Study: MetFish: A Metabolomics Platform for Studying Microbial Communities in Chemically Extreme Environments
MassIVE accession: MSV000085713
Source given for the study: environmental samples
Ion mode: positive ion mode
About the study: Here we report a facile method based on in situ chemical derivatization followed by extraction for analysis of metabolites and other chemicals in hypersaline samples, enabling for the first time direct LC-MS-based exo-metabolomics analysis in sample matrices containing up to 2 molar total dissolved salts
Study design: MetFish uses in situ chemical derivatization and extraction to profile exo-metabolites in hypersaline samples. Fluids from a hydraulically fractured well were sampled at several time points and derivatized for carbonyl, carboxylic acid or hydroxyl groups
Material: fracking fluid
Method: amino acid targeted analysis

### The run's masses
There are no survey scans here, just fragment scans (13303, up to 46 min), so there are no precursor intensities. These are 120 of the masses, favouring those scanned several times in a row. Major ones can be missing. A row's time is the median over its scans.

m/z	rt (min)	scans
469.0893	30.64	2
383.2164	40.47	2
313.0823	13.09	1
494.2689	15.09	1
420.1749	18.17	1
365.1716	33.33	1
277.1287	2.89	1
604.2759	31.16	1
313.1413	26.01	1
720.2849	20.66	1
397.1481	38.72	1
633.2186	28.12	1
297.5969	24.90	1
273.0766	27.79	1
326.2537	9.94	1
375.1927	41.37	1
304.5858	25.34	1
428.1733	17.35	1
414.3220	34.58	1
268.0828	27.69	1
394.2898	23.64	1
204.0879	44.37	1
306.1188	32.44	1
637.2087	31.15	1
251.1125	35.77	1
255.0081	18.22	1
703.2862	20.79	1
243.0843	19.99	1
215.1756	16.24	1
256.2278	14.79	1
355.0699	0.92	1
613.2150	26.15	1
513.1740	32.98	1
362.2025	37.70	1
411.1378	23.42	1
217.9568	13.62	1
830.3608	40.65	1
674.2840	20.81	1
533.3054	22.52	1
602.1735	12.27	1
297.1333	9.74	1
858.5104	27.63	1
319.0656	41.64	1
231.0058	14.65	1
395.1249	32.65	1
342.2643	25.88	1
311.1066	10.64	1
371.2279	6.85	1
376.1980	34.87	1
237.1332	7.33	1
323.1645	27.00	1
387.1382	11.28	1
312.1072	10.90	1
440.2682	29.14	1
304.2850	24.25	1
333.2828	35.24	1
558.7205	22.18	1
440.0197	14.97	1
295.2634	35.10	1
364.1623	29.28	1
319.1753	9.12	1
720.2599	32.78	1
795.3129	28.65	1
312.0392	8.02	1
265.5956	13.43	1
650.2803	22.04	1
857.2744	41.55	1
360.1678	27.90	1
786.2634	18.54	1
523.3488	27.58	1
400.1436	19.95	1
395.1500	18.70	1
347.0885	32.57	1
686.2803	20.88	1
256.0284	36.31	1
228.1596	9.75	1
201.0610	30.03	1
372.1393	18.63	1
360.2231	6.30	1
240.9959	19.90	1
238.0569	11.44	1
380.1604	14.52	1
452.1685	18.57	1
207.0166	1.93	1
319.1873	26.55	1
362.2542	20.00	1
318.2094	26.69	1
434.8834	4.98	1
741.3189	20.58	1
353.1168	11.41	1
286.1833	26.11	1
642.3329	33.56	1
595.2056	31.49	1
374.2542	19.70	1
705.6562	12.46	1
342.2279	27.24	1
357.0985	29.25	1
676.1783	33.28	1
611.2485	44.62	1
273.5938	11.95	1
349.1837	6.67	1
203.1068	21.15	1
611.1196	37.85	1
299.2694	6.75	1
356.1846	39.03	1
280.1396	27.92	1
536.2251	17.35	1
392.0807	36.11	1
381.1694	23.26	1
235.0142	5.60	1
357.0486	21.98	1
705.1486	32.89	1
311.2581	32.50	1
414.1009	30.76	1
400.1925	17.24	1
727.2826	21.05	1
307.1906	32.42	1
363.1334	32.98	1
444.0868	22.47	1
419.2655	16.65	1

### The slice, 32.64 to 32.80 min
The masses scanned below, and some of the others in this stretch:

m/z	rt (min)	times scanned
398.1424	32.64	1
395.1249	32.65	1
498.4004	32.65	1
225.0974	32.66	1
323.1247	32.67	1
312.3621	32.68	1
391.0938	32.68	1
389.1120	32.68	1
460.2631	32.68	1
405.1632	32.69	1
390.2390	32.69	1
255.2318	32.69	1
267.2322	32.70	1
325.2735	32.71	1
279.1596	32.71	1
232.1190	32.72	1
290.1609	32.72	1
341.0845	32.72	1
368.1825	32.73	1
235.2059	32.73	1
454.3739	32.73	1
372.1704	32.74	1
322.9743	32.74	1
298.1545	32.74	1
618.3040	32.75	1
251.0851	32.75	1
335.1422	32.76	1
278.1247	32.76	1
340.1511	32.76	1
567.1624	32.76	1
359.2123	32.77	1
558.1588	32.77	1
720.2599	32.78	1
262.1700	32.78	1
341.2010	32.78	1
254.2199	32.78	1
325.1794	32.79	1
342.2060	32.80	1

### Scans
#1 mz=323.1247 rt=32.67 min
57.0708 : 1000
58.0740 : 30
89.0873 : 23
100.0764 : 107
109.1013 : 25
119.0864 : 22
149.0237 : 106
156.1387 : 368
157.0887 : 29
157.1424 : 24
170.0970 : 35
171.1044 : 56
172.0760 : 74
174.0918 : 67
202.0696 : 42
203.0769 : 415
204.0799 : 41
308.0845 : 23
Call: Low-mass fragments fit 100.0764 C5H10NO+, 57.0708 C4H9+. Tentative formulas, best first: C16H23N2OS2+, score 0.10. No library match.

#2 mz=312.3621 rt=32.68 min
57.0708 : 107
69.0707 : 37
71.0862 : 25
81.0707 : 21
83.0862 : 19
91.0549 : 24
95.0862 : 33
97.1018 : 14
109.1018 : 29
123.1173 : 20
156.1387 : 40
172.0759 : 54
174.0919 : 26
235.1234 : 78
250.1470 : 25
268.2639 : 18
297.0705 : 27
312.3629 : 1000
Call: Low-mass fragments fit 109.1018 C8H13+, 97.1018 C7H13+, 95.0862 C7H11+, 91.0549 C7H7+, 83.0862 C6H11+, 81.0707 C6H9+, 71.0862 C5H11+, 69.0707 C5H9+, 57.0708 C4H9+. Formula: undetermined. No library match.

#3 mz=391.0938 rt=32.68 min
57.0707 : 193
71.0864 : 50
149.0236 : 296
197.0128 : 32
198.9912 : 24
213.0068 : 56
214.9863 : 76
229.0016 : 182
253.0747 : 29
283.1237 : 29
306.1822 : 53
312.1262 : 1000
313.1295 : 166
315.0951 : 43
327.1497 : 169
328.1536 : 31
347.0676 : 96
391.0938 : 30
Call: Low-mass fragments fit 71.0864 C5H11+, 57.0707 C4H9+. Formula: undetermined. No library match.

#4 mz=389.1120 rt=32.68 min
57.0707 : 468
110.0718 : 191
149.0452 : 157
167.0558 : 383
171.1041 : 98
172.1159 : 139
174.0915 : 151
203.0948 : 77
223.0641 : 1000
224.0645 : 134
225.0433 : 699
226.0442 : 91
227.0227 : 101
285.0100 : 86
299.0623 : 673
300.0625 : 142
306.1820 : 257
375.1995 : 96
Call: Likely siloxane background ion. (p = 0.66)

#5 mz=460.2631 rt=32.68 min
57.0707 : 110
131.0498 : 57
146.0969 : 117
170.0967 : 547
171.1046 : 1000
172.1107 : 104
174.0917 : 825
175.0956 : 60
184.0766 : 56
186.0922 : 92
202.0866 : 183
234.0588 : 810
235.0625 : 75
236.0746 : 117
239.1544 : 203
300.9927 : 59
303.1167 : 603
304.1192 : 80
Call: Low-mass fragments fit 146.0969 C10H12N+, 57.0707 C4H9+. Tentative formulas, best first: C25H38N3O3S+, score 0.22. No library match.

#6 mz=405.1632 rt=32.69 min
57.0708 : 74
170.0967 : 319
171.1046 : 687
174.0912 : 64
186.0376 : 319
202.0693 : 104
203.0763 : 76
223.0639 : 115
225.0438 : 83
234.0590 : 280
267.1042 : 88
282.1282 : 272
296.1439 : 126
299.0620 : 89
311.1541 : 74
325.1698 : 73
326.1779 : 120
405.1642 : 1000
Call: [M+H]+ of C24H24N2O2S; best candidate, uncertain: Cc1ccc(C)n1-c1ccc(S(=O)(=O)c2ccc(-n3c(C)ccc3C)cc2)cc1. (p = 0.69).
Candidates for C24H24N2O2S [M+H]+, with the chance of each:
  Cc1ccc(C)n1-c1ccc(S(=O)(=O)c2ccc(-n3c(C)ccc3C)cc2)cc1: 0.69
  none of these: 0.31
Peak formulas, by exact mass:
  57.0708: C4H9+
  186.0376: C11H8NS+
  202.0693: C12H12NS+
  223.0639: C14H9NO2+•
  234.0590: C12H12NO2S+
  282.1282: C21H16N+
  296.1439: C22H18N+
  405.1642: C24H25N2O2S+ (precursor)

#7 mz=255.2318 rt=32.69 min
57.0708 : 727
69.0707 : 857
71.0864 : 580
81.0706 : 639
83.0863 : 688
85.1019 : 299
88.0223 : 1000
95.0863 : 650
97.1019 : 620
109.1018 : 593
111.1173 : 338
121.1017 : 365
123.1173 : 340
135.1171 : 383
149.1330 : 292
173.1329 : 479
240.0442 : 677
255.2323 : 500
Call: The ion is C16H31O2+. (p = 1.00).
Peak formulas, by exact mass:
  57.0708: C4H9+
  69.0707: C5H9+
  71.0864: C5H11+
  81.0706: C6H9+
  83.0863: C6H11+
  85.1019: C6H13+
  95.0863: C7H11+
  97.1019: C7H13+
  109.1018: C8H13+
  111.1173: C8H15+
  121.1017: C9H13+
  123.1173: C9H15+
  135.1171: C10H15+
  255.2323: C16H31O2+ (precursor)

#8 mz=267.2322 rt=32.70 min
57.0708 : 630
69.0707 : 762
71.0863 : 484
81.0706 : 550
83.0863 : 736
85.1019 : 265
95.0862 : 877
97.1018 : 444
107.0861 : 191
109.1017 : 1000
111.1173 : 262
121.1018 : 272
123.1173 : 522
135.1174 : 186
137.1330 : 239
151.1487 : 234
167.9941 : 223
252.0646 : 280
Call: The ion is C17H31O2+. (p = 0.97).
Peak formulas, by exact mass:
  57.0708: C4H9+
  69.0707: C5H9+
  71.0863: C5H11+
  81.0706: C6H9+
  83.0863: C6H11+
  85.1019: C6H13+
  95.0862: C7H11+
  97.1018: C7H13+
  107.0861: C8H11+
  109.1017: C8H13+
  111.1173: C8H15+
  121.1018: C9H13+
  123.1173: C9H15+
  135.1174: C10H15+
  137.1330: C10H17+
  151.1487: C11H19+

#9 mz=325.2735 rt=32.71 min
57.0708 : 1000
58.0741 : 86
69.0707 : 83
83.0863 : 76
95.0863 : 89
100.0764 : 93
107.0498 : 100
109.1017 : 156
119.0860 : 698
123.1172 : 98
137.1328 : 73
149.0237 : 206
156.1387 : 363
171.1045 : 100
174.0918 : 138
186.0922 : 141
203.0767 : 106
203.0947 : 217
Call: Ion C20H37O3+, likely [M+H]+ of C20H36O3; structure open. (p = 0.81).
Peak formulas, by exact mass:
  57.0708: C4H9+
  69.0707: C5H9+
  83.0863: C6H11+
  95.0863: C7H11+
  107.0498: C7H7O+
  109.1017: C8H13+
  119.0860: C9H11+
  123.1172: C9H15+
  137.1328: C10H17+

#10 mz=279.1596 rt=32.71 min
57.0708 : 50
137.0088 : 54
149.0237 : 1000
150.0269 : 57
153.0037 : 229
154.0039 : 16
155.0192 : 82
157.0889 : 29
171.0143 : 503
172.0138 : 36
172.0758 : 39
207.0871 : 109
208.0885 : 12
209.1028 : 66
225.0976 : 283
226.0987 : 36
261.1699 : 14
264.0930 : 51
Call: Ion C16H23O4+, likely [M+H]+ of C16H22O4; structure open. Much of the strong signal is not assigned to this ion.

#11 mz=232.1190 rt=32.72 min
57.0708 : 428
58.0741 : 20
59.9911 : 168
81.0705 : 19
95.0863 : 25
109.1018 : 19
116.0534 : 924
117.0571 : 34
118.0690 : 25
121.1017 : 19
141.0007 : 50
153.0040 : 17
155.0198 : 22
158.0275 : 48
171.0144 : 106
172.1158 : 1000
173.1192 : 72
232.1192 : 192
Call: Tentative composition C11H22NS2+. (p = 0.64).
Candidates for C11H21NS2 [M+H]+, with the chance of each:
  ethenyl N,N-dibutylcarbamodithioate, C=CSC(=S)N(CCCC)CCCC: 0.21
  none of these: 0.79
Peak formulas, by exact mass:
  57.0708: C4H9+
  59.9911: CH2NS+
  116.0534: C5H10NS+
  172.1158: C9H18NS+ (C2H4S lost)
  232.1192: C11H22NS2+ (precursor)

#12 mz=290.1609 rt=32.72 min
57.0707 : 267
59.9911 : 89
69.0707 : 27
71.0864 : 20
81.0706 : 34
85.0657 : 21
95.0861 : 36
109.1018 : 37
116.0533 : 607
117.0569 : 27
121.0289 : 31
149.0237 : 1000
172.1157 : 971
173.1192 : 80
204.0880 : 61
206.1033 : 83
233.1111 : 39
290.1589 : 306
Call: Ion C14H28NOS2+, likely [M+H]+ of C14H27NOS2; structure open. (p = 0.71).
Peak formulas, by exact mass:
  57.0707: C4H9+
  59.9911: CH2NS+
  116.0533: C5H10NS+
  172.1157: C9H18NS+
  204.0880: C9H18NS2+ (C5H10O lost)
  206.1033: C9H20NS2+ (C5H8O lost)
  290.1589: C14H28NOS2+ (precursor)

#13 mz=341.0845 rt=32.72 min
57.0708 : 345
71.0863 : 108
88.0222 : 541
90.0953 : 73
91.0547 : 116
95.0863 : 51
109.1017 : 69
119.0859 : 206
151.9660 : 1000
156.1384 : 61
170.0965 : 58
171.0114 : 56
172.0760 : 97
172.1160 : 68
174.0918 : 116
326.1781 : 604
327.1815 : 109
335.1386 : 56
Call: Low-mass fragments fit 119.0859 C9H11+, 109.1017 C8H13+, 95.0863 C7H11+, 91.0547 C7H7+, 71.0863 C5H11+, 57.0708 C4H9+. Formula: undetermined. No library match.

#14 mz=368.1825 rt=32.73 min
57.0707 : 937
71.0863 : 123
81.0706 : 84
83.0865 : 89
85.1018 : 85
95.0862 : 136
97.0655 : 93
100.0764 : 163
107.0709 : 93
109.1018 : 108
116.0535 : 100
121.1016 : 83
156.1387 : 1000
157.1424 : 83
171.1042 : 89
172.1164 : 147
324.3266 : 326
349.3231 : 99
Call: Low-mass fragments fit 121.1016 C9H13+, 109.1018 C8H13+, 107.0709 C4H11O3+, 100.0764 C5H10NO+, 97.0655 C6H9O+, 95.0862 C7H11+, 85.1018 C6H13+, 83.0865 C6H11+, 81.0706 C6H9+, 71.0863 C5H11+, 57.0707 C4H9+. Formula: undetermined. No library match.

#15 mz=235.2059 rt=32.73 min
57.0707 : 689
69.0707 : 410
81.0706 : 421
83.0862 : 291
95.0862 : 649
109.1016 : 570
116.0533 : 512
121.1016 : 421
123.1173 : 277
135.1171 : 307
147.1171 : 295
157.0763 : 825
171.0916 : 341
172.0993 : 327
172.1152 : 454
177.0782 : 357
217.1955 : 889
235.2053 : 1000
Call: Neutral losses: H2O to 217.1955. Low-mass fragments fit 147.1171 C11H15+, 135.1171 C10H15+, 123.1173 C9H15+, 121.1016 C9H13+, 109.1016 C8H13+, 95.0862 C7H11+, 83.0862 C6H11+, 81.0706 C6H9+, 69.0707 C5H9+, 57.0707 C4H9+. Formula: undetermined. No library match.

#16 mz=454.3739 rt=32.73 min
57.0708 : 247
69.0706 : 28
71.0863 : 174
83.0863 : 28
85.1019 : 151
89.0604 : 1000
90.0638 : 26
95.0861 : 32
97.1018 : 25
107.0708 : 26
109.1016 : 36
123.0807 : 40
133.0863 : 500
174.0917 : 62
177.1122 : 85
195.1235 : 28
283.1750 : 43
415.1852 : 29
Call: [M+NH4]+ of C23H48O7; a weak lead is CCCCCCCCCCCOCCOCCOCCOCCOCCOCCO or something close to it. (p = 0.53). Likely class: Organooxygen compounds.
Candidates for C23H48O7 [M+NH4]+, with the chance of each:
  CCCCCCCCCCCOCCOCCOCCOCCOCCOCCO: 0.38
  none of these: 0.62
Peak formulas, by exact mass:
  57.0708: C4H9+
  71.0863: C5H11+
  85.1019: C6H13+
  89.0604: C4H9O2+
  123.0807: C8H11O+
  133.0863: C6H13O3+
  177.1122: C8H17O4+

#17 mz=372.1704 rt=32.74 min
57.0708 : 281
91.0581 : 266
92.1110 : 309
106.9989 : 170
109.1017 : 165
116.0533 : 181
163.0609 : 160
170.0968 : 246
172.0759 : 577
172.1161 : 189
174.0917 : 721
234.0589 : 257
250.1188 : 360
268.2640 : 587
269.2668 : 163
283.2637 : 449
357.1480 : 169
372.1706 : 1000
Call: Low-mass fragments fit 109.1017 C8H13+, 57.0708 C4H9+. Formula: undetermined. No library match.

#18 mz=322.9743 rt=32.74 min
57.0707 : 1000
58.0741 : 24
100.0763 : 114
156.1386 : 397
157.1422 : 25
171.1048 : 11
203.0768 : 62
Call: The ion is C14H8N2NaS3+. Another ion of the same compound would help confirm this. Much of the strong signal is not assigned to this ion.

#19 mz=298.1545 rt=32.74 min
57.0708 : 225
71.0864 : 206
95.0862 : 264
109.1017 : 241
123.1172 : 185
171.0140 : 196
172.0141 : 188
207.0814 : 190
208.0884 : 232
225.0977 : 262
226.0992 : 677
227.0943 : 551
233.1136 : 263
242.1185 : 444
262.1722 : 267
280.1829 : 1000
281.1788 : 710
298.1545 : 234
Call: Low-mass fragments fit 123.1172 C9H15+, 109.1017 C8H13+, 95.0862 C7H11+, 71.0864 C5H11+, 57.0708 C4H9+. Formula: undetermined. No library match.

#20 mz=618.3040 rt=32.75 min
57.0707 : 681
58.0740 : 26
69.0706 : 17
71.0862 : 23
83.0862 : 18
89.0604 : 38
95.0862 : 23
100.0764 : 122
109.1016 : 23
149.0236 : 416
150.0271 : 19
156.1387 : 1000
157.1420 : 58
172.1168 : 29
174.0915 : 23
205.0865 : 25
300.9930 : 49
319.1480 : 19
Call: Low-mass fragments fit 100.0764 C5H10NO+, 57.0707 C4H9+. Formula: undetermined. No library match.

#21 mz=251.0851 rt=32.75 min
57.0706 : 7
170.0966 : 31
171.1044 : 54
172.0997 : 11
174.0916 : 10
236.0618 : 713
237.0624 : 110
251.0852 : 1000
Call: [M+H]+ of C12H14N2O2S: Dansylamide, CN(C)c1cccc2c(S(N)(=O)=O)cccc12, or an isomer much like it. (p = 0.99). Likely class: Naphthalenes.
Candidates for C12H14N2O2S [M+H]+, with the chance of each:
  Dansylamide, CN(C)c1cccc2c(S(N)(=O)=O)cccc12: 0.48
  none of these: 0.52
Peak formulas, by exact mass:
  236.0618: C11H12N2O2S+•
  251.0852: C12H15N2O2S+ (precursor)

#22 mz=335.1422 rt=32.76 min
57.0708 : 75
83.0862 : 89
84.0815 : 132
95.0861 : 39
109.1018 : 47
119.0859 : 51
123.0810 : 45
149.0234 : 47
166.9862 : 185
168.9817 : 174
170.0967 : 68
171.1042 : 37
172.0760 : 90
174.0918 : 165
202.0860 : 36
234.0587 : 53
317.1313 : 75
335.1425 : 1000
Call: Probably not a sample metabolite as such: calcium adduct ion, CaC11H27N4O3S+. (p = 0.53)

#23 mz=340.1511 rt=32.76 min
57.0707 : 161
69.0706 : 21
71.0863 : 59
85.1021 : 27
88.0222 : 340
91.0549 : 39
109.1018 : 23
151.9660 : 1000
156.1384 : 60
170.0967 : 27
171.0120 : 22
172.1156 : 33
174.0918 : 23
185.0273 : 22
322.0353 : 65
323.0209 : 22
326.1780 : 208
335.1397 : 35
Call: Low-mass fragments fit 71.0863 C5H11+, 57.0707 C4H9+. Formula: undetermined. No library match.

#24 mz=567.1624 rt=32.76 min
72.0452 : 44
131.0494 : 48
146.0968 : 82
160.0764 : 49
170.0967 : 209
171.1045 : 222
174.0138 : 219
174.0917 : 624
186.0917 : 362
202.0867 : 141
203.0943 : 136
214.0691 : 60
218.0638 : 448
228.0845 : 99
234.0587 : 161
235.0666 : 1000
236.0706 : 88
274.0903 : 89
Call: Low-mass fragments fit 146.0968 C10H12N+. Formula: undetermined. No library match.

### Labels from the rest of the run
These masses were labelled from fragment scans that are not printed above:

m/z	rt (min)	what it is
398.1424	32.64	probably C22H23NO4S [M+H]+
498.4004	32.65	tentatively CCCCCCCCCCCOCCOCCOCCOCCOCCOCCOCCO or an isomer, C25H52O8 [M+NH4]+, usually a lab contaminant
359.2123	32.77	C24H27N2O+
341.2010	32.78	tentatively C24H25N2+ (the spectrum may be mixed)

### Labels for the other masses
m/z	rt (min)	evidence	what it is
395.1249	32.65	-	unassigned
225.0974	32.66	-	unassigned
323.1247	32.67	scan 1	unassigned
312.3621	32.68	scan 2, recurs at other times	unassigned (perhaps background, or a peak's tail)
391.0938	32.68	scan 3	unassigned
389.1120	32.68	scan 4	probably a siloxane background ion
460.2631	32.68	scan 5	unassigned
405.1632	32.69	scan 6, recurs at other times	tentatively Cc1ccc(C)n1-c1ccc(S(=O)(=O)c2ccc(-n3c(C)ccc3C)cc2)cc1, C24H24N2O2S [M+H]+ (perhaps background, or a peak's tail)
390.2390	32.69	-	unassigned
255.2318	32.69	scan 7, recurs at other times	C16H31O2+ (perhaps background, or a peak's tail)
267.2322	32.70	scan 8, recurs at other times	C17H31O2+ (perhaps background, or a peak's tail)
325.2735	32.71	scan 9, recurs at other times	probably C20H36O3 [M+H]+ (perhaps background, or a peak's tail)
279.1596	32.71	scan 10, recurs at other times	probably C16H22O4 [M+H]+ (the spectrum may be mixed) (perhaps background, or a peak's tail)
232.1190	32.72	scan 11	tentatively C11H22NS2+
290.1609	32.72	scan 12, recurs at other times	probably C14H27NOS2 [M+H]+ (perhaps background, or a peak's tail)
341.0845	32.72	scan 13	unassigned
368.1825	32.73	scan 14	unassigned
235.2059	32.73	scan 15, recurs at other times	unassigned (perhaps background, or a peak's tail)
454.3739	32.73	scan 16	tentatively CCCCCCCCCCCOCCOCCOCCOCCOCCOCCO or an isomer, C23H48O7 [M+NH4]+, usually a lab contaminant
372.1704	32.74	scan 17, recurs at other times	unassigned (perhaps background, or a peak's tail)
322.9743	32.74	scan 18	probably C14H8N2NaS3+ (the spectrum may be mixed)
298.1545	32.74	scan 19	unassigned
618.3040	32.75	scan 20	unassigned
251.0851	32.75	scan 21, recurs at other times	Dansylamide or an isomer, C12H14N2O2S [M+H]+ (perhaps background, or a peak's tail)
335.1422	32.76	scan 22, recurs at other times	probably a calcium adduct ion (perhaps background, or a peak's tail)
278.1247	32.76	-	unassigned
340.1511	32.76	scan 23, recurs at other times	unassigned (perhaps background, or a peak's tail)
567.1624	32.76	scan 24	unassigned
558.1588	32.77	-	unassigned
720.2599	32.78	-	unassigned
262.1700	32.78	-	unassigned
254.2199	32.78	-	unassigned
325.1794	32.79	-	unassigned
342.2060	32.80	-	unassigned